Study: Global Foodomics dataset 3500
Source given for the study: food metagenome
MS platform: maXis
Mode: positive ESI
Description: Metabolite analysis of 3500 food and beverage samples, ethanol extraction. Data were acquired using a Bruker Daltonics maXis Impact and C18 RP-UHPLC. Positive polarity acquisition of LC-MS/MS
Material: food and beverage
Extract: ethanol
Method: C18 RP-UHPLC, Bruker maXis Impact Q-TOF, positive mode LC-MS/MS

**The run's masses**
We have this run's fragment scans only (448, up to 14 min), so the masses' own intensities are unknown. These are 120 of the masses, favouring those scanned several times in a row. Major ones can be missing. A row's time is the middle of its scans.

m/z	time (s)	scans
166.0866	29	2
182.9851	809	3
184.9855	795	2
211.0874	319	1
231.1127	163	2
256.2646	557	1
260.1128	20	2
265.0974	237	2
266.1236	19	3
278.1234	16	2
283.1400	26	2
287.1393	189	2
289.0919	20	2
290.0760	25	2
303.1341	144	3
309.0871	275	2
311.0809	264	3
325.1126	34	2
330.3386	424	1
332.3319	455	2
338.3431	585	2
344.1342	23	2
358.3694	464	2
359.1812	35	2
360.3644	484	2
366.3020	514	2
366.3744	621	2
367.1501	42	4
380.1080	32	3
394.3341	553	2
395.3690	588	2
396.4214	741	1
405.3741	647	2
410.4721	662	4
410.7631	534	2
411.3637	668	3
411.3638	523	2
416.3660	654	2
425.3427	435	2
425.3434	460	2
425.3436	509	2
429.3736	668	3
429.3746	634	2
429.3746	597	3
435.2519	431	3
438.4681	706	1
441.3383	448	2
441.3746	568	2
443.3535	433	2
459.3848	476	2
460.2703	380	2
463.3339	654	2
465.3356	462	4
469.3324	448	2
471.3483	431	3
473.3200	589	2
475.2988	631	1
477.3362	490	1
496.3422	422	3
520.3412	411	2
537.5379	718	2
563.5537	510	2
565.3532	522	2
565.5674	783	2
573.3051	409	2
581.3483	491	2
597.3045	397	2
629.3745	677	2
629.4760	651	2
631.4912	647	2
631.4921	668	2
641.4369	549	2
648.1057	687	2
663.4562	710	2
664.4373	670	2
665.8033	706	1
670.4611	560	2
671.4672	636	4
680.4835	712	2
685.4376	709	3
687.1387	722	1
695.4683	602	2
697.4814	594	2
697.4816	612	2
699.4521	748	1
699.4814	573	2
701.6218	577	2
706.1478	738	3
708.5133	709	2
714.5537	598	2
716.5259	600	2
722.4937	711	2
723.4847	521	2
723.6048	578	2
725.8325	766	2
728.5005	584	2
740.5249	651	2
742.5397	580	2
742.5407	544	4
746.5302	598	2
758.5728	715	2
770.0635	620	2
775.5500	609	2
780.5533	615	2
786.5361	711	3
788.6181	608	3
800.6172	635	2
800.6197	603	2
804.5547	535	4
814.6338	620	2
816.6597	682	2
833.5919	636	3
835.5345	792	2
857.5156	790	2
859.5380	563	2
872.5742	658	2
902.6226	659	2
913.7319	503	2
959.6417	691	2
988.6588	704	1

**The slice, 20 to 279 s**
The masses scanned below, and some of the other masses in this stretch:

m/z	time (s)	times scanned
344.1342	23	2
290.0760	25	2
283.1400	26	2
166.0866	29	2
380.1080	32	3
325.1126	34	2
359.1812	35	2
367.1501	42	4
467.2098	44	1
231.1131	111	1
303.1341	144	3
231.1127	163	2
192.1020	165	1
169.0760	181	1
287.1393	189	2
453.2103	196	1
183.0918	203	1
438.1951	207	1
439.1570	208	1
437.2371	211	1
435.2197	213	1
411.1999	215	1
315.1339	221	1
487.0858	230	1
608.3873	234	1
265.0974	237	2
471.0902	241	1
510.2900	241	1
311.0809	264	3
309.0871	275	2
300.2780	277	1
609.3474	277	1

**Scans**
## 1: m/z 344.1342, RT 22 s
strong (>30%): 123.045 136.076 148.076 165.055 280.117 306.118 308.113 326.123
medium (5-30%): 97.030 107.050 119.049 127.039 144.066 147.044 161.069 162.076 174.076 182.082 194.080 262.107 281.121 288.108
[M+H]+ of C15H21NO8; probably N-Fructosyl tyrosine, O=C(O)C(Cc1ccc(O)cc1)NCC1(O)OC(CO)C(O)C1O or a near isomer. Likely class: Carboxylic acids and derivatives.
Candidates for C15H21NO8 [M+H]+, with the chance of each: N-(1-deoxy-fructopyranos-1-yl)-tyrosine betaine, O=C(O)C(Cc1ccc(O)cc1)NCC1(O)OCC(O)C(O)C1O: 0.16; N-Fructosyl tyrosine, O=C(O)C(Cc1ccc(O)cc1)NCC1(O)OC(CO)C(O)C1O: 0.16; O=C(O)C(Cc1ccc(O)cc1)NCC(=O)C(O)C(O)C(O)CO: 0.04; other: 0.64
Peak assignments: 97.030 = C5H5O2+; 107.050 = C7H7O+; 119.049 = C8H7O+; 123.045 = C7H7O2+; 127.039 = C6H7O3+; 136.076 = C8H10NO+; 144.066 = C6H10NO3+; 147.044 = C9H7O2+ loss of C6H15NO6; 148.076 = C9H10NO+ loss of C6H12O7; 162.076 = C6H12NO4+ loss of C9H10O4; 165.055 = C9H9O3+ loss of C6H13NO5; 174.076 = C7H12NO4+ loss of C8H10O4; 182.082 = C9H12NO3+ loss of C6H10O5; 262.107 = C14H16NO4+; 280.117 = C14H18NO5+ loss of CH2O2 + H2O; 288.108 = C12H18NO7+ loss of C3H4O; 306.118 = C12H20NO8+ loss of C3H2; 308.113 = C15H18NO6+ loss of 2 H2O; 326.123 = C15H20NO7+ loss of H2O

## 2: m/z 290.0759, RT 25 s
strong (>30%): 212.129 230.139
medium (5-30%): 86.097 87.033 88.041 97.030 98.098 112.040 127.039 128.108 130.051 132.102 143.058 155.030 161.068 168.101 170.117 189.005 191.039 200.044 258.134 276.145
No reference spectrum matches. No formula scored well. Low-mass fragments fit 130.051 C5H8NO3+, 112.040 C5H6NO2+, 97.030 C5H5O2+, 88.041 C3H6NO2+, 86.097 C5H12N+.

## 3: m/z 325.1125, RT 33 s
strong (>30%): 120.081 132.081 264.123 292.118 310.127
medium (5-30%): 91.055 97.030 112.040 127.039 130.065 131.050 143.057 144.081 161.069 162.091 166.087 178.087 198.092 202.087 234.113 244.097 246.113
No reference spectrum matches. No formula scored well. Low-mass fragments fit 144.081 C10H10N+, 132.081 C9H10N+, 130.065 C9H8N+, 120.081 C8H10N+, 112.040 C5H6NO2+, 97.030 C5H5O2+, 91.055 C7H7+.

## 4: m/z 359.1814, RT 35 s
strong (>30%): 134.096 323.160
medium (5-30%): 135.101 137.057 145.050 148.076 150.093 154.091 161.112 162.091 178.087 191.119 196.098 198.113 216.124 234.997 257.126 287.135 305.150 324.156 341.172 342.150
Ion C16H27N2O7+, likely [M+H]+ of C16H26N2O7; structure open.
Candidates for C16H26N2O7 [M+H]+, with the chance of each: O=Cc1ccc(CO)n1CCCCNCC(=O)C(O)C(O)C(O)CO (in silico): 0.15; other: 0.85
Peak assignments: 134.096 = C9H12N+; 137.057 = C3H9N2O4+; 145.050 = C6H9O4+; 148.076 = C9H10NO+; 162.091 = C10H12NO+ loss of C6H15NO6; 178.087 = C10H12NO2+ loss of C6H15NO5; 191.119 = C11H15N2O+ loss of C5H12O6; 196.098 = C10H14NO3+ loss of C6H13NO4; 198.113 = C10H16NO3+ loss of C6H11NO4; 216.124 = C10H18NO4+ loss of C6H9NO3; 305.150 = C16H21N2O4+ loss of 3 H2O; 323.160 = C16H23N2O5+ loss of 2 H2O; 341.172 = C16H25N2O6+ loss of H2O

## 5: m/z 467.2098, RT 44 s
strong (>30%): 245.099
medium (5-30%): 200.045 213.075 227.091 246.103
Ion formula probably C19H32N4NaO8+. This ion alone may not settle the call.

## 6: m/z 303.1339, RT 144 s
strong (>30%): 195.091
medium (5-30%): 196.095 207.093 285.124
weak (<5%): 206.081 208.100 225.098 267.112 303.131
Tentatively Aspergillspin B, OCC(O)C(O)CC(O)c1nccc2c1[nH]c1ccccc12 (C16H18N2O4, [M+H]+). Likely class: Harmala alkaloids.
Candidates for C16H18N2O4 [M+H]+, with the chance of each: Aspergillspin B, OCC(O)C(O)CC(O)c1nccc2c1[nH]c1ccccc12: 0.63; other: 0.37
Peak assignments: 195.091 = C13H11N2+ loss of C3H8O4; 207.093 = C14H11N2+; 285.124 = C16H17N2O3+ loss of H2O

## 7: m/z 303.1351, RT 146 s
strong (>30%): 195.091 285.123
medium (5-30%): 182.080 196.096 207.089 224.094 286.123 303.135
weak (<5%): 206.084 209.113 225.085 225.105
Tentatively Aspergillspin B, OCC(O)C(O)CC(O)c1nccc2c1[nH]c1ccccc12 (C16H18N2O4, [M+H]+). Likely class: Harmala alkaloids.
Candidates for C16H18N2O4 [M+H]+, with the chance of each: Aspergillspin B, OCC(O)C(O)CC(O)c1nccc2c1[nH]c1ccccc12: 0.63; other: 0.37
Peak assignments: 195.091 = C13H11N2+ loss of C3H8O4; 207.089 = C11H13NO3+•; 224.094 = C11H14NO4+ loss of C5H5N; 285.123 = C16H17N2O3+ loss of H2O; 303.135 = precursor

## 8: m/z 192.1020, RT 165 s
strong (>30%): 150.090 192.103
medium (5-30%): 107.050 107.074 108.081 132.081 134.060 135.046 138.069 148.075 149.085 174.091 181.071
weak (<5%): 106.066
The ion is C11H14NO2+. Likely class: Pyridines and derivatives.
Peak assignments: 106.066 = C7H8N+ loss of C4H6O2; 107.050 = C7H7O+ loss of C4H7NO; 107.074 = C7H9N+•; 108.081 = C7H10N+ loss of C4H4O2; 132.081 = C9H10N+ loss of C2H4O2; 134.060 = C8H8NO+ loss of C3H6O; 138.069 = C8H10O2+•; 149.085 = C9H11NO+•; 174.091 = C11H12NO+ loss of H2O; 192.103 = precursor

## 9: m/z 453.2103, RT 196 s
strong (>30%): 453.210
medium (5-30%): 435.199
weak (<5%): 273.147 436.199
Ion formula probably C21H34NaO9+.
Candidates for C21H34O9 [M+Na]+, with the chance of each: CC1=C2CC(O)(C(C)(C)O)C(OC3OC(CO)C(O)C(O)C3O)CC(C)C2CC1=O: 0.37; other: 0.63
Peak assignments: 273.147 = C15H22NaO3+ loss of C6H12O6; 435.199 = C21H32NaO8+ loss of H2O; 453.210 = precursor

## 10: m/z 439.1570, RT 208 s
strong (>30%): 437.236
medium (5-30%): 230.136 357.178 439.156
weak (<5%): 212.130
Ion formula probably C19H28NaO10+. This ion alone may not settle the call. Much of the strong signal is not assigned to this ion.

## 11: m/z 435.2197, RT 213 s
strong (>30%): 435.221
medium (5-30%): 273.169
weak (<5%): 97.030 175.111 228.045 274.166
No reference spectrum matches. No formula scored well. Mass differences fit C6H10O5 to 273.169. Low-mass fragments fit 97.030 C5H5O2+.

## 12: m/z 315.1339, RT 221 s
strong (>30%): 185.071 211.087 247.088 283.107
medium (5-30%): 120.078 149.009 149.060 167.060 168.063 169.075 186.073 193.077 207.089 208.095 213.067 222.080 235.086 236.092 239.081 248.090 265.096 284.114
Reads as metal adduct ion.

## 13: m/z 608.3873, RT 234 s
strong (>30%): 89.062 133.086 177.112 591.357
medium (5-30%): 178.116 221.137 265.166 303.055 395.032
[M+NH4]+ of C26H54O14, probably HO-PEG13-OH, OCCOCCOCCOCCOCCOCCOCCOCCOCCOCCOCCOCCOCCO. Likely class: Organooxygen compounds.
Candidates for C26H54O14 [M+NH4]+, with the chance of each: HO-PEG13-OH, OCCOCCOCCOCCOCCOCCOCCOCCOCCOCCOCCOCCOCCO: 0.83; other: 0.17
Peak assignments: 133.086 = C6H13O3+ (*CCOCCOCCO); 177.112 = C8H17O4+ (*CCOCCOCCOCCO); 265.166 = C12H25O6+ (*CCOCCOCCOCCOCCOCCO); 591.357 = C26H55O14+ loss of NH3

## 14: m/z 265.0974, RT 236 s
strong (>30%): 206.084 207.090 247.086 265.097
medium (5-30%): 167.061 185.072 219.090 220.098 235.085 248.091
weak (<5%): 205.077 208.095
[M+H]+ of C16H12N2O2, probably Perlolyrine, OCc1ccc(-c2nccc3c2[nH]c2ccccc23)o1.
Candidates for C16H12N2O2 [M+H]+, with the chance of each: Perlolyrine, OCc1ccc(-c2nccc3c2[nH]c2ccccc23)o1: 0.74; other: 0.26
Peak assignments: 167.061 = C11H7N2+ (*c1nccc2c1[nH]c1ccccc12); 185.072 = C11H9N2O+ loss of C5H4O; 206.084 = C14H10N2+•; 247.086 = C16H11N2O+ loss of H2O; 265.097 = precursor

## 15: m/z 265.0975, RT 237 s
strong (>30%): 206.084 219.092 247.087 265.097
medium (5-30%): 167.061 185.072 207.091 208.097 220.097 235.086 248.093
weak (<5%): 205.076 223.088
[M+H]+ of C16H12N2O2, probably Perlolyrine, OCc1ccc(-c2nccc3c2[nH]c2ccccc23)o1.
Candidates for C16H12N2O2 [M+H]+, with the chance of each: Perlolyrine, OCc1ccc(-c2nccc3c2[nH]c2ccccc23)o1: 0.74; other: 0.26
Peak assignments: 167.061 = C11H7N2+ (*c1nccc2c1[nH]c1ccccc12); 185.072 = C11H9N2O+ loss of C5H4O; 205.076 = C14H9N2+ loss of C2H4O2; 206.084 = C14H10N2+•; 219.092 = C15H11N2+ loss of CH2O2; 235.086 = C15H11N2O+ loss of CH2O; 247.087 = C16H11N2O+ loss of H2O; 265.097 = precursor

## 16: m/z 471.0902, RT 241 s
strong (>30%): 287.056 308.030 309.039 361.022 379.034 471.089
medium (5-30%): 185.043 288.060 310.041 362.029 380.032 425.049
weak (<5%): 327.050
[M+Na]+ of C21H20O11; probably Kaempferol-3-O-glucoside, O=c1c(OC2OC(CO)C(O)C(O)C2O)c(-c2ccc(O)cc2)oc2cc(O)cc(O)c12 or a near isomer.
Candidates for C21H20O11 [M+Na]+, with the chance of each: Kaempferol-3-O-glucoside, O=c1c(OC2OC(CO)C(O)C(O)C2O)c(-c2ccc(O)cc2)oc2cc(O)cc(O)c12: 0.40; O=c1cc2oc(-c3ccc(O)c(O)c3)c(OC3OC(CO)C(O)C(O)C3O)cc-2c(O)c1: 0.09; O=c1c(OCC2OC(O)C(O)C(O)C2O)c(-c2ccc(O)cc2)oc2cc(O)cc(O)c12: 0.05; other: 0.46
Peak assignments: 185.043 = C6H10NaO5+; 287.056 = C15H11O6+ loss of C6H9NaO5; 308.030 = C15H9NaO6+•; 309.039 = C15H10NaO6+ loss of C6H10O5; 361.022 = C16H9O10+ loss of C5H11NaO; 379.034 = C16H11O11+ loss of C5H9Na; 425.049 = C19H14NaO10+ loss of C2H6O; 471.089 = precursor

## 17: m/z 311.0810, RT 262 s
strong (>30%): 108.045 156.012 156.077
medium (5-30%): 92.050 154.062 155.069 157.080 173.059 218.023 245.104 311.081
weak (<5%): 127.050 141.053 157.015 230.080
[M+H]+ of C12H14N4O4S, probably Sulfadimethoxine, COc1cc(NS(=O)(=O)c2ccc(N)cc2)nc(OC)n1. Likely class: Benzene and substituted derivatives.
Candidates for C12H14N4O4S [M+H]+, with the chance of each: Sulfadimethoxine, COc1cc(NS(=O)(=O)c2ccc(N)cc2)nc(OC)n1: 0.79; sulphamoprine, COc1cc(OC)nc(NS(=O)(=O)c2ccc(N)cc2)n1: 0.09; Sulfadoxine, COc1ncnc(NS(=O)(=O)c2ccc(N)cc2)c1OC: 0.05; other: 0.07
Peak assignments: 92.050 = C6H6N+ (*c1ccc(N)cc1); 108.045 = C6H6NO+; 154.062 = C6H8N3O2+ (*Nc1cc(OC)nc(OC)n1); 156.012 = C6H6NO2S+ (*S(=O)(=O)c1ccc(N)cc1); 156.077 = C6H10N3O2+ (*Nc1cc(OC)nc(OC)n1); 218.023 = C6H8N3O4S+ (*S(=O)(=O)Nc1cc(OC)nc(OC)n1); 245.104 = C12H13N4O2+ loss of H2O2S; 311.081 = precursor

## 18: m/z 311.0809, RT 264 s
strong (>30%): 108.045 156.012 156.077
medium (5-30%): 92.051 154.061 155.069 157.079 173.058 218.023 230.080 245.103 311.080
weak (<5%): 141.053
[M+H]+ of C12H14N4O4S, probably Sulfadimethoxine, COc1cc(NS(=O)(=O)c2ccc(N)cc2)nc(OC)n1. Likely class: Benzene and substituted derivatives.
Candidates for C12H14N4O4S [M+H]+, with the chance of each: Sulfadimethoxine, COc1cc(NS(=O)(=O)c2ccc(N)cc2)nc(OC)n1: 0.79; sulphamoprine, COc1cc(OC)nc(NS(=O)(=O)c2ccc(N)cc2)n1: 0.09; Sulfadoxine, COc1ncnc(NS(=O)(=O)c2ccc(N)cc2)c1OC: 0.05; other: 0.07
Peak assignments: 92.051 = C6H6N+ (*c1ccc(N)cc1); 108.045 = C6H6NO+; 154.061 = C6H8N3O2+ (*Nc1cc(OC)nc(OC)n1); 156.012 = C6H6NO2S+ (*S(=O)(=O)c1ccc(N)cc1); 156.077 = C6H10N3O2+ (*Nc1cc(OC)nc(OC)n1); 173.058 = C6H9N2O4+ loss of C6H6N2S; 218.023 = C6H8N3O4S+ (*S(=O)(=O)Nc1cc(OC)nc(OC)n1); 245.103 = C12H13N4O2+ loss of H2O2S; 311.080 = precursor

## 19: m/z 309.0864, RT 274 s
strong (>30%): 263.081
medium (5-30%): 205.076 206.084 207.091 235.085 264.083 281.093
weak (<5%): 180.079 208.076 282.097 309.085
[M+H]+ of C17H12N2O4, probably Flazin, O=C(O)c1cc2c([nH]c3ccccc32)c(-c2ccc(CO)o2)n1. Likely class: Harmala alkaloids.
Candidates for C17H12N2O4 [M+H]+, with the chance of each: Flazin, O=C(O)c1cc2c([nH]c3ccccc32)c(-c2ccc(CO)o2)n1: 0.81; other: 0.19
Peak assignments: 205.076 = C14H9N2+ loss of C3H4O4; 206.084 = C14H10N2+•; 263.081 = C16H11N2O2+ loss of CH2O2; 281.093 = C16H13N2O3+ loss of CO; 309.085 = precursor

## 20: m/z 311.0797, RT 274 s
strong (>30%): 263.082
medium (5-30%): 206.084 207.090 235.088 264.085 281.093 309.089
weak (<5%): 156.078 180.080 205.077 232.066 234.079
The ion is C12H15N4O4S+.

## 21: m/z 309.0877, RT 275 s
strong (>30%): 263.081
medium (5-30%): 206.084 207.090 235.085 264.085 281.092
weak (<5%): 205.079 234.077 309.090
[M+H]+ of C17H12N2O4, probably Flazin, O=C(O)c1cc2c([nH]c3ccccc32)c(-c2ccc(CO)o2)n1. Likely class: Harmala alkaloids.
Candidates for C17H12N2O4 [M+H]+, with the chance of each: Flazin, O=C(O)c1cc2c([nH]c3ccccc32)c(-c2ccc(CO)o2)n1: 0.81; other: 0.19
Peak assignments: 206.084 = C14H10N2+•; 263.081 = C16H11N2O2+ loss of CH2O2; 281.092 = C16H13N2O3+ loss of CO; 309.090 = precursor

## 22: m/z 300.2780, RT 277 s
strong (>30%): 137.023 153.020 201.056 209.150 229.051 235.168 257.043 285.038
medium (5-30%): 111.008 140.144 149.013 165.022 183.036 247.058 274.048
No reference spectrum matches. No formula scored well.

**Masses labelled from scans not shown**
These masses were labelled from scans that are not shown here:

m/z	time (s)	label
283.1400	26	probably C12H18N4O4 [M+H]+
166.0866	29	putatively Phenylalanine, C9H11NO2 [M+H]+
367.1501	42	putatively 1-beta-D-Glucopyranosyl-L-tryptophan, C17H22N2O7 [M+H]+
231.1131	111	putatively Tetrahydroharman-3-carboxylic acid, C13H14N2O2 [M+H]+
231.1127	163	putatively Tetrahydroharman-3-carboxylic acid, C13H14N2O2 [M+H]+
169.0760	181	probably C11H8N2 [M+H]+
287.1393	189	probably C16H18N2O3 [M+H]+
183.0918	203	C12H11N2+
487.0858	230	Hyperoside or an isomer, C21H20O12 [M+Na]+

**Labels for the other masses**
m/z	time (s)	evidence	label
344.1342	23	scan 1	likely N-Fructosyl tyrosine or an isomer, C15H21NO8 [M+H]+
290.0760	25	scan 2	unassigned
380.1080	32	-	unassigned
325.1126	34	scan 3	unassigned
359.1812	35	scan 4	probably C16H26N2O7 [M+H]+
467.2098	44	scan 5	tentatively C19H32N4NaO8+
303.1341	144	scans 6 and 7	tentatively Aspergillspin B, C16H18N2O4 [M+H]+
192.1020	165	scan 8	C11H14NO2+
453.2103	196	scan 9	tentatively C21H34NaO9+
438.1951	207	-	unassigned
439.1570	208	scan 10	tentatively C19H28NaO10+ (the spectrum may be mixed)
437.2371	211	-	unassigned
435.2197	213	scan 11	unassigned
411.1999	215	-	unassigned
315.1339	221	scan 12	probably a metal adduct ion
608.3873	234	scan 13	likely HO-PEG13-OH, C26H54O14 [M+NH4]+, usually a lab contaminant
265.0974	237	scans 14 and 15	likely Perlolyrine, C16H12N2O2 [M+H]+
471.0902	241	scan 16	likely Kaempferol-3-O-glucoside or an isomer, C21H20O11 [M+Na]+
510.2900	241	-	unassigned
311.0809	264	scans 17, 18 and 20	likely Sulfadimethoxine, C12H14N4O4S [M+H]+, often an added standard
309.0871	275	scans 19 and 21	likely Flazin, C17H12N2O4 [M+H]+
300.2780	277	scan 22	unassigned
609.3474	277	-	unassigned